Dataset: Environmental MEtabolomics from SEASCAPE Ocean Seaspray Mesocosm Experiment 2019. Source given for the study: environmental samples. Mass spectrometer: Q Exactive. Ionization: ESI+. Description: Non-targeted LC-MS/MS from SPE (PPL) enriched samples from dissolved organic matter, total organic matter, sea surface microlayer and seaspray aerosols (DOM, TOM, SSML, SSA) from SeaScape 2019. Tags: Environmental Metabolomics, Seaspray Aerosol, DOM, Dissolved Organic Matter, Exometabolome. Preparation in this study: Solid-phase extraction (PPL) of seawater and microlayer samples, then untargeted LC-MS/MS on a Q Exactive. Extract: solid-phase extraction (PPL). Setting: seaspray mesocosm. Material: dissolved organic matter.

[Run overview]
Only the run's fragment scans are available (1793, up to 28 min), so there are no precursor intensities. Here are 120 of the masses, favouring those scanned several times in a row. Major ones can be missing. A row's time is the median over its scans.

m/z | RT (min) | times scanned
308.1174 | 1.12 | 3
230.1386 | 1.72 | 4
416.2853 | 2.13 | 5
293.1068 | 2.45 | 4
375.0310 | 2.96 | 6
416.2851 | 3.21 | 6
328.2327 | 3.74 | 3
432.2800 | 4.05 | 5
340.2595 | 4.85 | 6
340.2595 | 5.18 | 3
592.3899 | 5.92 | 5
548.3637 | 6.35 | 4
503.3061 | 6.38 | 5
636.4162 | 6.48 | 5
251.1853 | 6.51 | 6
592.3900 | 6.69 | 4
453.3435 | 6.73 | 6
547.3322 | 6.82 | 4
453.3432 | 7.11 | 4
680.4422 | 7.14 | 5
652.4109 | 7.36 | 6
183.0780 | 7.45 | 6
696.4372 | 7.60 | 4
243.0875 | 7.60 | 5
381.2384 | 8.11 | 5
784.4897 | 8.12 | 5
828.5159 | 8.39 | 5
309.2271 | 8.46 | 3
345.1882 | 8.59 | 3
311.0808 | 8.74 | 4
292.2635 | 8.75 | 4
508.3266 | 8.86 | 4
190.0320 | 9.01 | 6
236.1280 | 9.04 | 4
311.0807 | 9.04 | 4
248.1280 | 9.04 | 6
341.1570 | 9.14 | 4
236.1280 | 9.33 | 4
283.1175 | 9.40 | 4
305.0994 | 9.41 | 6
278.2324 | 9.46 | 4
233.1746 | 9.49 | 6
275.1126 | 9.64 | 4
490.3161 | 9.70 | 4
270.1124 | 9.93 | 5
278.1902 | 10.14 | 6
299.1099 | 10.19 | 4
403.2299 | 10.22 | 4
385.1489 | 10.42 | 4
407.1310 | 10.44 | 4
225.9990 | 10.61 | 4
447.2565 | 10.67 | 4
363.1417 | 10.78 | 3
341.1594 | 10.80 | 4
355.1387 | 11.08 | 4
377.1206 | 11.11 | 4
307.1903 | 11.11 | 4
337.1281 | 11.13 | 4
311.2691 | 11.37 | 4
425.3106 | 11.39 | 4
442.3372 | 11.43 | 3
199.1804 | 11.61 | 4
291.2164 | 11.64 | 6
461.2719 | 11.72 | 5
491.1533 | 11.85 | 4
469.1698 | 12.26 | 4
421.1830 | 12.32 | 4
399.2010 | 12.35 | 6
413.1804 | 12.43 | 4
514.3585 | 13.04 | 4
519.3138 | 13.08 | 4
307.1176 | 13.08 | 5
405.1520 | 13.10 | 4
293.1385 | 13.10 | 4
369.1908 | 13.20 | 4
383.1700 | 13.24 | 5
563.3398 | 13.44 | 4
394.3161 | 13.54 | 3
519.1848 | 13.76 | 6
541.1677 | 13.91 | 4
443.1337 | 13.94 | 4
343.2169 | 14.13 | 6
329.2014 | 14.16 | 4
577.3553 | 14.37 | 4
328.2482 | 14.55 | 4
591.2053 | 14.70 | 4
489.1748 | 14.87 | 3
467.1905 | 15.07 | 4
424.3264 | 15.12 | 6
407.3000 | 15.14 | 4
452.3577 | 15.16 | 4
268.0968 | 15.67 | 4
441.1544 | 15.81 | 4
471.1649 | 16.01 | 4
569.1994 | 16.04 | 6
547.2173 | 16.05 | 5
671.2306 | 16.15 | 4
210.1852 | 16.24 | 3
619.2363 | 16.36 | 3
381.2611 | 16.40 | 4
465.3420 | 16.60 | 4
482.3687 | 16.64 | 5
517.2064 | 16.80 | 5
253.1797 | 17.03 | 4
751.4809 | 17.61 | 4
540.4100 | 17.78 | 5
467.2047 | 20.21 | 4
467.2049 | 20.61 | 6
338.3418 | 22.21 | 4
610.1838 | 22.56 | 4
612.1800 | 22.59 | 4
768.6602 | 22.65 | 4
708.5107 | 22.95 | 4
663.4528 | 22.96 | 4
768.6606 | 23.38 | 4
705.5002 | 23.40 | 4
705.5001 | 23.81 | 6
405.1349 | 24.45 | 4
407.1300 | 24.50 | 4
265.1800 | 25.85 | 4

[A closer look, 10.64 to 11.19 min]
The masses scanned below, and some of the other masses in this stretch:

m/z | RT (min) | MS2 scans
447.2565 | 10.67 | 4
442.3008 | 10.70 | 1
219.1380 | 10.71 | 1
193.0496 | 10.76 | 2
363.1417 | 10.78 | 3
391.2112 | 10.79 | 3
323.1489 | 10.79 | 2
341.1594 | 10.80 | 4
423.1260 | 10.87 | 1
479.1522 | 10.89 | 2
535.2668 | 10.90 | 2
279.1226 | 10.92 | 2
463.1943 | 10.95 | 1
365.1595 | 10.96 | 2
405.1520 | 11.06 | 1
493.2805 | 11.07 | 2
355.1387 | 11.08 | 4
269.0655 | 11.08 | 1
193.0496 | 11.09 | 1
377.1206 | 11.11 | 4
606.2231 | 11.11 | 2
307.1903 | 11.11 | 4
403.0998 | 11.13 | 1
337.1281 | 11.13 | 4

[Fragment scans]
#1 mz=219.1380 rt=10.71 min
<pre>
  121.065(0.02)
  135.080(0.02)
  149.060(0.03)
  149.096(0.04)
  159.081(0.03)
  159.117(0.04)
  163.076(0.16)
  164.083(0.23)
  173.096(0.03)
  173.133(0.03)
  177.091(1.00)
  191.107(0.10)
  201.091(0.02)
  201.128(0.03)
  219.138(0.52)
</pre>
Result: The ion is C14H19O2+.
Structure candidates for C14H18O2 [M+H]+, most likely first:
- 2,2,7,7-tetramethyl-3,6-dihydrofuro[3,2-g][1]benzofuran, CC1(C)Cc2ccc3c(c2O1)OC(C)(C)C3: 0.12
- 3,8-dimethyl-2,3,4,7,8,9-hexahydropyrano[2,3-g]chromene, CC1COc2cc3c(cc2C1)OCC(C)C3: 0.05
- 2,2-dimethyl-7-(2-methylprop-2-enoxy)-3H-1-benzofuran, C=C(C)COc1cccc2c1OC(C)(C)C2: 0.04
- not listed: 0.79
Annotated peaks:
- m/z 159.117 C12H15+ (C2H4O2 lost)
- m/z 163.076 C10H11O2+ (C4H8 lost)
- m/z 164.083 C10H12O2+•
- m/z 177.091 C11H13O2+ (C3H6 lost)
- m/z 191.107 C12H15O2+ (C2H4 lost)
- m/z 219.138 C14H19O2+ (precursor)

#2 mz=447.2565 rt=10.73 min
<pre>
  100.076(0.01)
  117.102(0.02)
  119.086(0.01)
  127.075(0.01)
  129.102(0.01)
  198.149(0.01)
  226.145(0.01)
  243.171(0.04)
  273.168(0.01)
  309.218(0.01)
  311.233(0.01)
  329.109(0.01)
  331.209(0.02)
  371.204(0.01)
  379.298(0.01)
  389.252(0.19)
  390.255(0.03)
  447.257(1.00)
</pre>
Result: Likely formula C20H40O9 ([M+Na]+, ion C20H40NaO9+).
Structure candidates for C20H40O9 [M+Na]+, most likely first:
- CC(O)COC(C)COC(C)COC(C)COC(C)COC(C)COCC(=O)O (in silico): 0.05
- CC(CO)OCC(C)OCC(C)OCC(C)OCC(C)OCC(C)OCC(=O)O (in silico): 0.05
- O=C(O)COCCCOCCCOCCCOCCCOCCCOCCCO (in silico): 0.03
- not listed: 0.87
Annotated peaks:
- m/z 273.168 C12H26NaO5+
- m/z 331.209 C15H32NaO6+
- m/z 371.204 C17H32NaO7+ (C3H8O2 lost)
- m/z 447.257 C20H40NaO9+ (precursor)

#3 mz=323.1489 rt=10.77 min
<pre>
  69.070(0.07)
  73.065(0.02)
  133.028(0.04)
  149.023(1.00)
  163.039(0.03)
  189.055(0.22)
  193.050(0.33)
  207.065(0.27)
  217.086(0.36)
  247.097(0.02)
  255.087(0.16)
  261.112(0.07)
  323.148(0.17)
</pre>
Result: Likely formula C17H22O6 ([M+H]+, ion C17H23O6+). Class: Benzene and substituted derivatives.
Annotated peaks:
- m/z 69.070 C5H9+
- m/z 133.028 C8H5O2+
- m/z 149.023 C8H5O3+
- m/z 189.055 C11H9O3+
- m/z 193.050 C10H9O4+
- m/z 207.065 C11H11O4+
- m/z 217.086 C13H13O3+
- m/z 255.087 C12H15O6+ (C5H8 lost)
- m/z 261.112 C15H17O4+ (C2H6O2 lost)
- m/z 323.148 C17H23O6+ (precursor)

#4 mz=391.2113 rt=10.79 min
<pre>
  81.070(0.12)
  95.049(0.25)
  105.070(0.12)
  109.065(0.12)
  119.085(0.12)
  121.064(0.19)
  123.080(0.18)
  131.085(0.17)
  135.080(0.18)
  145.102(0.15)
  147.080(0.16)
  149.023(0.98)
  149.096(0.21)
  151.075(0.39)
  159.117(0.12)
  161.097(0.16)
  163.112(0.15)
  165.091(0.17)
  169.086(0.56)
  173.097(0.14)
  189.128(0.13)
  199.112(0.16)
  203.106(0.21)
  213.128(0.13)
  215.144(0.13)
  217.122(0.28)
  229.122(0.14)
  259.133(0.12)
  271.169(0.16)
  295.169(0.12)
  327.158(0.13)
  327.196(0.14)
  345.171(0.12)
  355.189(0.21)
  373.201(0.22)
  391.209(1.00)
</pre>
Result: The ion is C22H31O6+.
Annotated peaks:
- m/z 81.070 C6H9+
- m/z 95.049 C6H7O+
- m/z 105.070 C8H9+
- m/z 109.065 C7H9O+
- m/z 119.085 C9H11+
- m/z 121.064 C8H9O+
- m/z 123.080 C8H11O+
- m/z 131.085 C10H11+
- m/z 135.080 C9H11O+
- m/z 145.102 C11H13+
- m/z 147.080 C10H11O+
- m/z 149.023 C8H5O3+
- m/z 149.096 C10H13O+
- m/z 151.075 C9H11O2+
- m/z 159.117 C12H15+
- m/z 161.097 C11H13O+
- m/z 163.112 C11H15O+
- m/z 165.091 C10H13O2+
- m/z 169.086 C9H13O3+
- m/z 173.097 C12H13O+
- m/z 189.128 C13H17O+
- m/z 199.112 C14H15O+
- m/z 203.106 C13H15O2+
- m/z 213.128 C15H17O+
- m/z 217.122 C14H17O2+
- m/z 229.122 C15H17O2+
- m/z 259.133 C16H19O3+
- m/z 271.169 C18H23O2+
- m/z 295.169 C20H23O2+
- m/z 327.158 C20H23O4+
- m/z 327.196 C21H27O3+ (CH2O2 + H2O lost)
- m/z 355.189 C22H27O4+ (2 H2O lost)
- m/z 373.201 C22H29O5+ (H2O lost)
- m/z 391.209 C22H31O6+ (precursor)

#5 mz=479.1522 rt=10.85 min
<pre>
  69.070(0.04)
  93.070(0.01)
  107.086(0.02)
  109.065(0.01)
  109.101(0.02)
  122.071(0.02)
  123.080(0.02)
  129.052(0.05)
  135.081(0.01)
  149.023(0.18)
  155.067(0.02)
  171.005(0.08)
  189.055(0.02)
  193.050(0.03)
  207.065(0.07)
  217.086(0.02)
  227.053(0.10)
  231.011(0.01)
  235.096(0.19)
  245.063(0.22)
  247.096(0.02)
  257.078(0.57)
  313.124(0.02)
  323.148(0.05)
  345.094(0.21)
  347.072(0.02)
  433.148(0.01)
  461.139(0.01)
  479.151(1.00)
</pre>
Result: Likely formula C21H28O11 ([M+Na]+, ion C21H28NaO11+).
Annotated peaks:
- m/z 69.070 C5H9+
- m/z 129.052 C4H10NaO3+
- m/z 149.023 C8H5O3+
- m/z 193.050 C10H9O4+
- m/z 207.065 C11H11O4+
- m/z 217.086 C13H13O3+
- m/z 227.053 C8H12NaO6+
- m/z 235.096 C13H15O4+
- m/z 245.063 C8H14NaO7+
- m/z 257.078 C13H14NaO4+
- m/z 323.148 C17H23O6+
- m/z 345.094 C16H18NaO7+
- m/z 479.151 C21H28NaO11+ (precursor)

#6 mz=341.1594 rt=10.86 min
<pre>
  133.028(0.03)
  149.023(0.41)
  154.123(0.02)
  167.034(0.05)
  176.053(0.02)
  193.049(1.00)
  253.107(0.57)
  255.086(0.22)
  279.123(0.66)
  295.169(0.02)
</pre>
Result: Likely formula C17H24O7 ([M+H]+, ion C17H25O7+). Class: Benzene and substituted derivatives.
Annotated peaks:
- m/z 149.023 C8H5O3+
- m/z 167.034 C8H7O4+
- m/z 193.049 C10H9O4+
- m/z 253.107 C13H17O5+ (C4H8O2 lost)
- m/z 255.086 C12H15O6+ (C5H10O lost)
- m/z 279.123 C15H19O5+ (C2H6O2 lost)

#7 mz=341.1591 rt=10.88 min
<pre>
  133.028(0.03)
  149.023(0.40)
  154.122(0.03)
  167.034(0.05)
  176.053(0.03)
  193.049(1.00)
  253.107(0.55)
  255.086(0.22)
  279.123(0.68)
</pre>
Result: Likely formula C17H24O7 ([M+H]+, ion C17H25O7+). Class: Benzene and substituted derivatives.
Annotated peaks:
- m/z 149.023 C8H5O3+
- m/z 167.034 C8H7O4+
- m/z 193.049 C10H9O4+
- m/z 253.107 C13H17O5+ (C4H8O2 lost)
- m/z 255.086 C12H15O6+ (C5H10O lost)
- m/z 279.123 C15H19O5+ (C2H6O2 lost)

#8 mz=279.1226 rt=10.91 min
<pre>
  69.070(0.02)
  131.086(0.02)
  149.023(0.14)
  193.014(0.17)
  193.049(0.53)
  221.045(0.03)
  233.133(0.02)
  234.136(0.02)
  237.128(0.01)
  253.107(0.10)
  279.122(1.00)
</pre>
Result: The ion is C15H19O5+.
Structure candidates for C15H20O6 [M+H-H2O]+, most likely first:
- CC(C)(CO)COC(=O)c1ccc(C(=O)OCCO)cc1: 0.16
- not listed: 0.84
Annotated peaks:
- m/z 149.023 C8H5O3+
- m/z 193.014 C9H5O5+ (C6H14 lost)
- m/z 193.049 C10H9O4+ (C5H10O lost)
- m/z 221.045 C11H9O5+ (C4H10 lost)
- m/z 253.107 C13H17O5+ (C2H2 lost)
- m/z 279.122 C15H19O5+ (precursor)

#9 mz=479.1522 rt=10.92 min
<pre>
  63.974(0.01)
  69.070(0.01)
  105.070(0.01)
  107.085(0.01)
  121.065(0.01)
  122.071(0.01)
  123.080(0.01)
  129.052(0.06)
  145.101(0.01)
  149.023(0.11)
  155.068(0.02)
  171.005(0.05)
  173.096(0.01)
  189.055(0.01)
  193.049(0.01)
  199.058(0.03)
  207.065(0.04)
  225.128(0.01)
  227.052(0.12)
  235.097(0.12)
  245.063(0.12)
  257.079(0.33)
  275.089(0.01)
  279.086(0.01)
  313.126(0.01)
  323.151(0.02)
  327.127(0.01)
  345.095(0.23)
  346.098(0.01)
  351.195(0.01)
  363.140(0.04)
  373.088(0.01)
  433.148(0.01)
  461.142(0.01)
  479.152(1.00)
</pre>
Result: Likely formula C21H28O11 ([M+Na]+, ion C21H28NaO11+).
Annotated peaks:
- m/z 69.070 C5H9+
- m/z 129.052 C4H10NaO3+
- m/z 149.023 C8H5O3+
- m/z 155.068 C6H12NaO3+
- m/z 199.058 C7H12NaO5+
- m/z 207.065 C11H11O4+
- m/z 227.052 C8H12NaO6+
- m/z 235.097 C13H15O4+
- m/z 245.063 C8H14NaO7+
- m/z 257.079 C13H14NaO4+
- m/z 313.126 C13H22NaO7+
- m/z 345.095 C16H18NaO7+
- m/z 363.140 C17H24NaO7+
- m/z 461.142 C21H26NaO10+ (H2O lost)
- m/z 479.152 C21H28NaO11+ (precursor)

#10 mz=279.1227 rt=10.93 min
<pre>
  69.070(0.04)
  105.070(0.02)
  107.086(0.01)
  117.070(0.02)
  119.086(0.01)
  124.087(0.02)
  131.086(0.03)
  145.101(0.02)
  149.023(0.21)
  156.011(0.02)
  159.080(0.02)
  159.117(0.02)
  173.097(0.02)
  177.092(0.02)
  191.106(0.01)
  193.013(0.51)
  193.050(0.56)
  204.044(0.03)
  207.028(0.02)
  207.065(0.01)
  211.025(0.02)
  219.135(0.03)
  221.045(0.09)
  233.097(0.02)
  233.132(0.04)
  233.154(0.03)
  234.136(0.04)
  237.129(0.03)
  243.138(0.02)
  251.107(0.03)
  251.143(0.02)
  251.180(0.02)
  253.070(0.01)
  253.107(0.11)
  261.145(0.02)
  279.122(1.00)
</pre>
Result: The ion is C15H19O5+.
Structure candidates for C15H20O6 [M+H-H2O]+, most likely first:
- CC(C)(CO)COC(=O)c1ccc(C(=O)OCCO)cc1: 0.16
- not listed: 0.84
Annotated peaks:
- m/z 69.070 C5H9+
- m/z 131.086 C10H11+
- m/z 149.023 C8H5O3+
- m/z 159.080 C11H11O+
- m/z 193.013 C9H5O5+ (C6H14 lost)
- m/z 193.050 C10H9O4+ (C5H10O lost)
- m/z 221.045 C11H9O5+ (C4H10 lost)
- m/z 253.107 C13H17O5+ (C2H2 lost)
- m/z 279.122 C15H19O5+ (precursor)

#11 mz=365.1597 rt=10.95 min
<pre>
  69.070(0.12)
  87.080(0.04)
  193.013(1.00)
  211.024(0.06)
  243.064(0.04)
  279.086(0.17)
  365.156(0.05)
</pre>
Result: Ion formula probably C19H25O7+.
Annotated peaks:
- m/z 69.070 C5H9+
- m/z 193.013 C9H5O5+
- m/z 211.024 C9H7O6+
- m/z 279.086 C14H15O6+ (C5H10O lost)
- m/z 365.156 C19H25O7+ (precursor)

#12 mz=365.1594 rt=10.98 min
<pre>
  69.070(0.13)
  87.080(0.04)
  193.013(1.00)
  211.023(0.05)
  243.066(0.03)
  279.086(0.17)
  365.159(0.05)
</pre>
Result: Ion formula probably C19H25O7+.
Annotated peaks:
- m/z 69.070 C5H9+
- m/z 193.013 C9H5O5+
- m/z 211.023 C9H7O6+
- m/z 279.086 C14H15O6+ (C5H10O lost)
- m/z 365.159 C19H25O7+ (precursor)

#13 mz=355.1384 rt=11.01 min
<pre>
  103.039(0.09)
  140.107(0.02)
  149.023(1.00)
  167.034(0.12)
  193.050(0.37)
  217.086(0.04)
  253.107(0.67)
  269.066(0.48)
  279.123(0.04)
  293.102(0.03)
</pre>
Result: Likely formula C17H22O8 ([M+H]+, ion C17H23O8+). Class: Benzene and substituted derivatives.
Annotated peaks:
- m/z 103.039 C4H7O3+
- m/z 149.023 C8H5O3+
- m/z 167.034 C8H7O4+
- m/z 193.050 C10H9O4+
- m/z 253.107 C13H17O5+
- m/z 269.066 C12H13O7+ (C5H10O lost)
- m/z 279.123 C15H19O5+ (C2H4O3 lost)

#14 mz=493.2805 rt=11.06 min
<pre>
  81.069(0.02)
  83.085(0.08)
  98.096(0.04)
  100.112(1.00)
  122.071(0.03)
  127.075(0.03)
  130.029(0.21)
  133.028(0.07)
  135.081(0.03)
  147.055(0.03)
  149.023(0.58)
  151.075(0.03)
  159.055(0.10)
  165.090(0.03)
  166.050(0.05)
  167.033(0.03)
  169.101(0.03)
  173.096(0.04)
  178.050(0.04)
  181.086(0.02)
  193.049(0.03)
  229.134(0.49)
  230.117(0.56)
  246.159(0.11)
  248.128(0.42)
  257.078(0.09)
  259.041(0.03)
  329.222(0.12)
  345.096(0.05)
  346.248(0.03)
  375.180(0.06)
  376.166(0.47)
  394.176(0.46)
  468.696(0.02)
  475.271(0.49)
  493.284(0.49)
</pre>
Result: The ion is C28H37N4O4+. Class: Benzene and substituted derivatives.
Annotated peaks:
- m/z 83.085 C6H11+
- m/z 98.096 C6H12N+
- m/z 100.112 C6H14N+
- m/z 133.028 C8H5O2+
- m/z 149.023 C8H5O3+
- m/z 159.055 C9H7N2O+
- m/z 166.050 C8H8NO3+
- m/z 178.050 C9H8NO3+
- m/z 229.134 C14H17N2O+
- m/z 230.117 C14H16NO2+
- m/z 246.159 C14H20N3O+
- m/z 248.128 C14H18NO3+
- m/z 329.222 C20H29N2O2+
- m/z 375.180 C22H23N4O2+
- m/z 376.166 C22H22N3O3+
- m/z 394.176 C22H24N3O4+ (C6H13N lost)
- m/z 475.271 C28H35N4O3+ (H2O lost)
- m/z 493.284 C28H37N4O4+ (precursor)

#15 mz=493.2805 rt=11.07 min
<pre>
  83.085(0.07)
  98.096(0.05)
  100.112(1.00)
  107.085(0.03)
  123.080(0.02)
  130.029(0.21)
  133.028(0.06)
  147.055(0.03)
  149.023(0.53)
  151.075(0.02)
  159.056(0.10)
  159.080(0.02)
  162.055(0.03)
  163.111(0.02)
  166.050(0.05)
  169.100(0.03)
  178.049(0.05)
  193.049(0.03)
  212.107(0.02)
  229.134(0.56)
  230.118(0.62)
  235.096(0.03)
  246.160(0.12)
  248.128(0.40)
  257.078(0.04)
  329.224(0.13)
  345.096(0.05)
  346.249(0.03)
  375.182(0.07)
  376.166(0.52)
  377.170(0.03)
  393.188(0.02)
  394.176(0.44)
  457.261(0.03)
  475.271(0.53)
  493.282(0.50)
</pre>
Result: The ion is C28H37N4O4+. Class: Benzene and substituted derivatives.
Annotated peaks:
- m/z 83.085 C6H11+
- m/z 98.096 C6H12N+
- m/z 100.112 C6H14N+
- m/z 133.028 C8H5O2+
- m/z 149.023 C8H5O3+
- m/z 159.056 C9H7N2O+
- m/z 166.050 C8H8NO3+
- m/z 178.049 C9H8NO3+
- m/z 229.134 C14H17N2O+
- m/z 230.118 C14H16NO2+
- m/z 246.160 C14H20N3O+
- m/z 248.128 C14H18NO3+
- m/z 376.166 C22H22N3O3+
- m/z 394.176 C22H24N3O4+ (C6H13N lost)
- m/z 475.271 C28H35N4O3+ (H2O lost)
- m/z 493.282 C28H37N4O4+ (precursor)

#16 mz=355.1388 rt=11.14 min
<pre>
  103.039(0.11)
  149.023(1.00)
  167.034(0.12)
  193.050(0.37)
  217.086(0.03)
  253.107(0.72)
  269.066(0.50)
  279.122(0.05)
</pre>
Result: Likely formula C17H22O8 ([M+H]+, ion C17H23O8+). Class: Benzene and substituted derivatives.
Annotated peaks:
- m/z 103.039 C4H7O3+
- m/z 149.023 C8H5O3+
- m/z 167.034 C8H7O4+
- m/z 193.050 C10H9O4+
- m/z 253.107 C13H17O5+
- m/z 269.066 C12H13O7+ (C5H10O lost)
- m/z 279.122 C15H19O5+ (C2H4O3 lost)

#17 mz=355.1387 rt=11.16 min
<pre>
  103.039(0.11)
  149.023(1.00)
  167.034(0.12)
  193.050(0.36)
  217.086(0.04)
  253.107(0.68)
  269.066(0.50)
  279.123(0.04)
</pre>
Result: Likely formula C17H22O8 ([M+H]+, ion C17H23O8+). Class: Benzene and substituted derivatives.
Annotated peaks:
- m/z 103.039 C4H7O3+
- m/z 149.023 C8H5O3+
- m/z 167.034 C8H7O4+
- m/z 193.050 C10H9O4+
- m/z 253.107 C13H17O5+
- m/z 269.066 C12H13O7+ (C5H10O lost)
- m/z 279.123 C15H19O5+ (C2H4O3 lost)

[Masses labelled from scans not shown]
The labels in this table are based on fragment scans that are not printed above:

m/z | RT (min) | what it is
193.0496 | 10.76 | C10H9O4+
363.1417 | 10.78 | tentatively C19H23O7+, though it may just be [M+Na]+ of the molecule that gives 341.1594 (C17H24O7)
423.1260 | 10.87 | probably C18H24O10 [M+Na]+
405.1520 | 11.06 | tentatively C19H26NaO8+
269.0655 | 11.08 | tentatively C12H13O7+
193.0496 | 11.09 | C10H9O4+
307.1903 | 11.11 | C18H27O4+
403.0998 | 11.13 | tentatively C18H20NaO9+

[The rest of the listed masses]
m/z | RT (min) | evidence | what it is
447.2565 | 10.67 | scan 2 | probably C20H40O9 [M+Na]+
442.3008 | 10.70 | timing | probably [M+NH4]+ of the molecule that gives 447.2565 (C20H40O9)
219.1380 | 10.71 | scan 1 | C14H19O2+
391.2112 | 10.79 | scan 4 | C22H31O6+
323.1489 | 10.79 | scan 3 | probably C17H22O6 [M+H]+
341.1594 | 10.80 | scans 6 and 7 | probably C17H24O7 [M+H]+
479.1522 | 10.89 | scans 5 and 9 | probably C21H28O11 [M+Na]+
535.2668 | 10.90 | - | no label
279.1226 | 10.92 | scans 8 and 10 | C15H19O5+
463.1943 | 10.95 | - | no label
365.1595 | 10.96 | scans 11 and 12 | tentatively C19H25O7+
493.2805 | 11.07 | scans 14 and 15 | C28H37N4O4+
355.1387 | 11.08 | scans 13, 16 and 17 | probably C17H22O8 [M+H]+
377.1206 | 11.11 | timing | probably [M+Na]+ of the molecule that gives 355.1387 (C17H22O8)
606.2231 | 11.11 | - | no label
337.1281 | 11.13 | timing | probably [M+H-H2O]+ of the molecule that gives 355.1387 (C17H22O8)

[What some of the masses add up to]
- At 10.67 min, 2 masses probably come from one molecule, C20H40O9: 447.2565 [M+Na]+ and 442.3008 [M+NH4]+.
- At 11.08 min, 3 masses probably come from one molecule, C17H22O8: 355.1387 [M+H]+, 377.1206 [M+Na]+ and 337.1281 [M+H-H2O]+.